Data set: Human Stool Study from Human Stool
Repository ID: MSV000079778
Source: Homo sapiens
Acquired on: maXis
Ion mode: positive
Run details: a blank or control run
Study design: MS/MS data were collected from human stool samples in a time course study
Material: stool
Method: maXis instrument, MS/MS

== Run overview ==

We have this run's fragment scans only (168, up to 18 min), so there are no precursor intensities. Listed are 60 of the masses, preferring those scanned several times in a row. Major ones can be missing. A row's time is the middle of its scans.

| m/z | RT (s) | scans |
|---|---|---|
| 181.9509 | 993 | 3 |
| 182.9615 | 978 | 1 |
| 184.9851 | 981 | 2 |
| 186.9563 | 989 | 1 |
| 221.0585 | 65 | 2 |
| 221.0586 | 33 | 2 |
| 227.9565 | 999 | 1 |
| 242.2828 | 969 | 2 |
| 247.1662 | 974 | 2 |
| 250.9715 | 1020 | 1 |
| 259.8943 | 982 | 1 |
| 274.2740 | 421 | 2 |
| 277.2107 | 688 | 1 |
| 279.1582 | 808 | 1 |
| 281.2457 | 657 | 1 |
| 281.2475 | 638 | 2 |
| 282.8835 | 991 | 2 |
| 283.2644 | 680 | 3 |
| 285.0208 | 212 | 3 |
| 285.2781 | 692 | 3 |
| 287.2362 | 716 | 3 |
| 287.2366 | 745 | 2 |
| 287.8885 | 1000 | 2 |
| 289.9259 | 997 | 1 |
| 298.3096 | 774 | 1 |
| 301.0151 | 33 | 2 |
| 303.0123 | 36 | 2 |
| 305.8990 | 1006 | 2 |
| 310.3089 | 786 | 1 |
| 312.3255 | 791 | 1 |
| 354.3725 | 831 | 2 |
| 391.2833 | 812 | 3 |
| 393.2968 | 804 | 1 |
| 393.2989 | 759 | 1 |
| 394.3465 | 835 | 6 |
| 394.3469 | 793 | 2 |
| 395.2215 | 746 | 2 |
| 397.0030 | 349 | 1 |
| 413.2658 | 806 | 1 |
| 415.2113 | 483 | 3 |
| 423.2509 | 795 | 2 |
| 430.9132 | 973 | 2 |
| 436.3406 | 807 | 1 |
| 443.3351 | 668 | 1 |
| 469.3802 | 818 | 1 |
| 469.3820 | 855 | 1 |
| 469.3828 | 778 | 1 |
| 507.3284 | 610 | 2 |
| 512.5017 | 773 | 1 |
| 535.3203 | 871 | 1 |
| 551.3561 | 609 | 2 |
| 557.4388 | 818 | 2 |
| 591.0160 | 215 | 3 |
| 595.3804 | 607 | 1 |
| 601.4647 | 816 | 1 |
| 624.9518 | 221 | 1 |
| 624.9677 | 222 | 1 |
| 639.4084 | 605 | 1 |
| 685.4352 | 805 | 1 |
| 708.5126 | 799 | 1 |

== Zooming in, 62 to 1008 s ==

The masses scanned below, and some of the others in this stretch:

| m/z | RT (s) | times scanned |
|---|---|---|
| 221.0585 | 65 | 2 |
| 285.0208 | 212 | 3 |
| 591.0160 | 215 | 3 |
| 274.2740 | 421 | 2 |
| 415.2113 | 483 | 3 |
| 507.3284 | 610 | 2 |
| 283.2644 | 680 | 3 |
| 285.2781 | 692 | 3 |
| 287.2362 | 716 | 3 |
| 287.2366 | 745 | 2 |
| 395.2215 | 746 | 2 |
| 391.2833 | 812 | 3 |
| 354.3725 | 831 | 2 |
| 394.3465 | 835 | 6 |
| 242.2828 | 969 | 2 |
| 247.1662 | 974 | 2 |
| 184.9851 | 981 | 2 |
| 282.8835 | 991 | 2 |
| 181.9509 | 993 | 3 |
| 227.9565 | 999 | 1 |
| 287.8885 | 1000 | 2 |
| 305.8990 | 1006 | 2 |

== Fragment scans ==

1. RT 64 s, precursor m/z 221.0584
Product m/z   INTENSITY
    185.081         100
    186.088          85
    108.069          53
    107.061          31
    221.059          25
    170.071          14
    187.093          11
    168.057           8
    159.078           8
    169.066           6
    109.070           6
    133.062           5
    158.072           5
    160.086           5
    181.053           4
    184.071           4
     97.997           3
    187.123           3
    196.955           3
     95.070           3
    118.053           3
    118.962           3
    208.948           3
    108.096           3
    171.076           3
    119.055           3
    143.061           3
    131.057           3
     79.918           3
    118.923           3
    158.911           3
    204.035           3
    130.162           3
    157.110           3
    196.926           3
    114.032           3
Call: Likely formula C10H9ClN4 ([M+H]+, ion C10H10ClN4+). Estimated probability 0.93.
Peaks:
- 221.059 C10H10ClN4+ precursor
- 185.081 C10H9N4+ (HCl lost)
- 181.053 C9H10ClN2+ (CN2 lost)
- 170.071 C10H8N3+ (H2ClN lost)
- 160.086 C9H10N3+ (CClN lost)
- 158.072 C9H8N3+ (CH2ClN lost)
- 107.061 C6H7N2+
Possible structures for C10H9ClN4 [M+H]+ (probability):
- 4-N-(6-chloropyridazin-3-yl)benzene-1,4-diamine, Nc1ccc(Nc2ccc(Cl)nn2)cc1 28%
- 4-N-(5-chloropyrimidin-2-yl)benzene-1,4-diamine, Nc1ccc(Nc2ncc(Cl)cn2)cc1 4%
- Nc1ccc(Nc2nccc(Cl)n2)cc1 (in silico) 3%
- something else 65%

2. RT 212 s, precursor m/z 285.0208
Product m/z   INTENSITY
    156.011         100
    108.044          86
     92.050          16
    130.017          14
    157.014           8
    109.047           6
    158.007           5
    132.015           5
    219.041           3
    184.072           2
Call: Sulfachloropyridazine, Nc1ccc(S(=O)(=O)Nc2ccc(Cl)nn2)cc1; C10H9ClN4O2S, [M+H]+. No standard was run. Estimated probability 0.90. Likely class: Benzene and substituted derivatives.
Peaks:
- 156.011 C6H6NO2S+
- 130.017 C4H5ClN3+
- 108.044 C6H6NO+
- 92.050 C6H6N+
Possible structures for C10H9ClN4O2S [M+H]+ (probability):
- Sulfachloropyridazine, Nc1ccc(S(=O)(=O)Nc2ccc(Cl)nn2)cc1 90%
- Sulfaclozine, Nc1ccc(S(=O)(=O)Nc2cncc(Cl)n2)cc1 4%
- something else 6%

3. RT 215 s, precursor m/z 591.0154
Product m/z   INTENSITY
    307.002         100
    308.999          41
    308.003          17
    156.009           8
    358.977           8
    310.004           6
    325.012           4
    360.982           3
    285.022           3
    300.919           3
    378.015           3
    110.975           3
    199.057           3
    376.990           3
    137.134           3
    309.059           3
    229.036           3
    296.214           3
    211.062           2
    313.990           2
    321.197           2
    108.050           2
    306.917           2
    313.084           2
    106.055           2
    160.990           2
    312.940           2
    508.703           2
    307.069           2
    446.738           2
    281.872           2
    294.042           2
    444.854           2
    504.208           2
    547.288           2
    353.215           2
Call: Appears at about the same time as scan 2, and together they fit one molecule, C10H9ClN4O2S, as [M+H]+ there and [2M+Na]+ here. So this ion is probably C20H18Cl2N8NaO4S2+.

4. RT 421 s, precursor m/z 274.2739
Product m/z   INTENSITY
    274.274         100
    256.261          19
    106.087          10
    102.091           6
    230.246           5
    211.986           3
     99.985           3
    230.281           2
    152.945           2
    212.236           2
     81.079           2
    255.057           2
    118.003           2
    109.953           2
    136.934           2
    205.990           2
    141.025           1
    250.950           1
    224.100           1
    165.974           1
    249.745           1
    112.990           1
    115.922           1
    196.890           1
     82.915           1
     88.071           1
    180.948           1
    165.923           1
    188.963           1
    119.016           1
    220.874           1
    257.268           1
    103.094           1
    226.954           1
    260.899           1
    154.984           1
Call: The ion is C16H36NO2+. Estimated probability 0.94.
Peaks:
- 274.274 C16H36NO2+ precursor
- 256.261 C16H34NO+ (H2O lost)
- 230.246 C14H32NO+ (C2H4O lost)
- 212.236 C14H30N+ (C2H6O2 lost)
- 106.087 C4H12NO2+
- 102.091 C5H12NO+
Possible structures (probability):
- Palmitic acid, CCCCCCCCCCCCCCCC(=O)O as [M+NH4]+ 25%
- Lauryldiethanolamine, CCCCCCCCCCCCN(CCO)CCO as [M+H]+ 17%
- something else 58%

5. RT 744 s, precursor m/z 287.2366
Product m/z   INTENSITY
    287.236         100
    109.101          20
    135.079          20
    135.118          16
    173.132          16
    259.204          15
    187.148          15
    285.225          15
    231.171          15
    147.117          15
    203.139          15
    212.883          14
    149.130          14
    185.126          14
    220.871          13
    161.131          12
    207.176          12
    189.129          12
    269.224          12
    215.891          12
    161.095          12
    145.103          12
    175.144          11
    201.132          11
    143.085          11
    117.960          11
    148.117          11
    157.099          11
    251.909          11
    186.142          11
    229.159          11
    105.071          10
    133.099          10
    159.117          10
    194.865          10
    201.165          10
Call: The ion is C20H31O+. Estimated probability 0.98.
Peaks:
- 287.236 C20H31O+ precursor
- 269.224 C20H29+ (H2O lost)
- 259.204 C18H27O+ (C2H4 lost)
- 229.159 C16H21O+ (C4H10 lost)
- 207.176 C14H23O+ (C6H8 lost)
- 201.165 C15H21+ (C5H10O lost)
- 189.129 C13H17O+ (C7H14 lost)
- 187.148 C14H19+
- 173.132 C13H17+
- 161.131 C12H17+
- 161.095 C11H13O+
- 159.117 C12H15+
- 147.117 C11H15+
- 145.103 C11H13+
- 143.085 C11H11+
- 135.118 C10H15+
- 135.079 C9H11O+
- 133.099 C10H13+
- 109.101 C8H13+
- 105.071 C8H9+
Possible structures for C20H30O [M+H]+ (probability):
- Kaurenal, C=C1CC23CCC4C(C)(C=O)CCCC4(C)C2CCC1C3 6%
- isopimara-7,15-dien-3-one, C=CC1(C)CCC2C(=CCC3C(C)(C)C(=O)CCC23C)C1 4%
- isopimaral, C=CC1(C)CCC2C(=CCC3C(C)(C=O)CCCC23C)C1 3%
- something else 87%

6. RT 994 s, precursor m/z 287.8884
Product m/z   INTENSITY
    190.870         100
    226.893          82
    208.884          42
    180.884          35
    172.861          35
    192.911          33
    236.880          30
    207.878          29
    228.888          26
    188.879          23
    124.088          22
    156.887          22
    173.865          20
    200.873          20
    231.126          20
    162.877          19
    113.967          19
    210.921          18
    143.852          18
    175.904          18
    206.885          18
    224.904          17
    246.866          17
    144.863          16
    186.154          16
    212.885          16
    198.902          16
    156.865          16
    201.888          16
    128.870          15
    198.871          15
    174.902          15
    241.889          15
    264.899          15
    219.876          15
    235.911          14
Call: Likely inorganic or metal-containing ion. This scan alone may not settle the call. Estimated probability 0.78.

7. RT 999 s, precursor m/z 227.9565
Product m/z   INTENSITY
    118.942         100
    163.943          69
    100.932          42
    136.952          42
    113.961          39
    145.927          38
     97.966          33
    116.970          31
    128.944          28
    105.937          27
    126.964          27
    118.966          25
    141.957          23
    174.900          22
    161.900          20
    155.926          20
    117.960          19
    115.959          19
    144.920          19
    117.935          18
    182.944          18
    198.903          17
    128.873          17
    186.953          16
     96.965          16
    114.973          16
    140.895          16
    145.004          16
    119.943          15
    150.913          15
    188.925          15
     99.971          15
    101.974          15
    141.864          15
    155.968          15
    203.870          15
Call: Losses from the precursor: CH2O2 + H2O to 163.943, C3H2O3 to 141.957.

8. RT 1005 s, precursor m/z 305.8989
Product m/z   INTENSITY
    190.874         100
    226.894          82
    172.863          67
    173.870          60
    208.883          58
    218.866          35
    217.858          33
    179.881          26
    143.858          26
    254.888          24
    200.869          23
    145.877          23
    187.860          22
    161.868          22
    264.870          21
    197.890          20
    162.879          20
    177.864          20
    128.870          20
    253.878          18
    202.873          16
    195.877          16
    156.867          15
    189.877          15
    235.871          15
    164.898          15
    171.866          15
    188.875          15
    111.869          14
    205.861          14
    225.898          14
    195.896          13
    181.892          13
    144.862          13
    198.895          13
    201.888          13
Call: Likely inorganic or metal-containing ion. Estimated probability 0.80.

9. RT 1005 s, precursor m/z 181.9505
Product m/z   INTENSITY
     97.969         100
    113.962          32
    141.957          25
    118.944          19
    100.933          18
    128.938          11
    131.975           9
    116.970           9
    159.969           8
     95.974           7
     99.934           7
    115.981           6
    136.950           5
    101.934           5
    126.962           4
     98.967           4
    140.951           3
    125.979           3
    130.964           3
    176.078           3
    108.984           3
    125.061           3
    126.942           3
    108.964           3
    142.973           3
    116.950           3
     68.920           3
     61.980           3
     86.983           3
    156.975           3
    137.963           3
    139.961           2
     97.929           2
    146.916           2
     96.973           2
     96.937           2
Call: Likely inorganic or metal-containing ion. Estimated probability 0.80.

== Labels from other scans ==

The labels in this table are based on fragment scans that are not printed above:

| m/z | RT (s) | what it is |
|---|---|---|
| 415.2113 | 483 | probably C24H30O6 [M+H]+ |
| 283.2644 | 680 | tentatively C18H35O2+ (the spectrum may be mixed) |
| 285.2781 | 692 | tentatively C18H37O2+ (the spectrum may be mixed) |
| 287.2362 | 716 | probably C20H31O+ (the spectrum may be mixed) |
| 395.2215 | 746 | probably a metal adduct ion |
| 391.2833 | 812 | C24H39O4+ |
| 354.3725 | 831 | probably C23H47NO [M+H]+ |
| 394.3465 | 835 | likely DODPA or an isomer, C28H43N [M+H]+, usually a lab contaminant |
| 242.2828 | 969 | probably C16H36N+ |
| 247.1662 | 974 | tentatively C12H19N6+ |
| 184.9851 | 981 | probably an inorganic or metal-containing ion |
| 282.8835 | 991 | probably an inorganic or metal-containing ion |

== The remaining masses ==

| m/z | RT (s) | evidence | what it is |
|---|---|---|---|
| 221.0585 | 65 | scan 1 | probably C10H9ClN4 [M+H]+ |
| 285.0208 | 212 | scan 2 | Sulfachloropyridazine, C10H9ClN4O2S [M+H]+, often an added standard |
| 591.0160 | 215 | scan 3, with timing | probably [2M+Na]+ of the molecule that gives 285.0208 (Sulfachloropyridazine), often an added standard |
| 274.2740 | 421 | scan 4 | C16H36NO2+ |
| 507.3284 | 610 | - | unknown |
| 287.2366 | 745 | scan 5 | C20H31O+ |
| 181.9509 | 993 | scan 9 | probably an inorganic or metal-containing ion |
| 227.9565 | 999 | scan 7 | unknown |
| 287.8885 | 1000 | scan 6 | probably an inorganic or metal-containing ion |
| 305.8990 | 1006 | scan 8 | probably an inorganic or metal-containing ion |

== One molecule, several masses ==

- At 212 s, 2 masses probably come from one molecule, Sulfachloropyridazine (C10H9ClN4O2S), often an added standard: 285.0208 [M+H]+ and 591.0160 [2M+Na]+.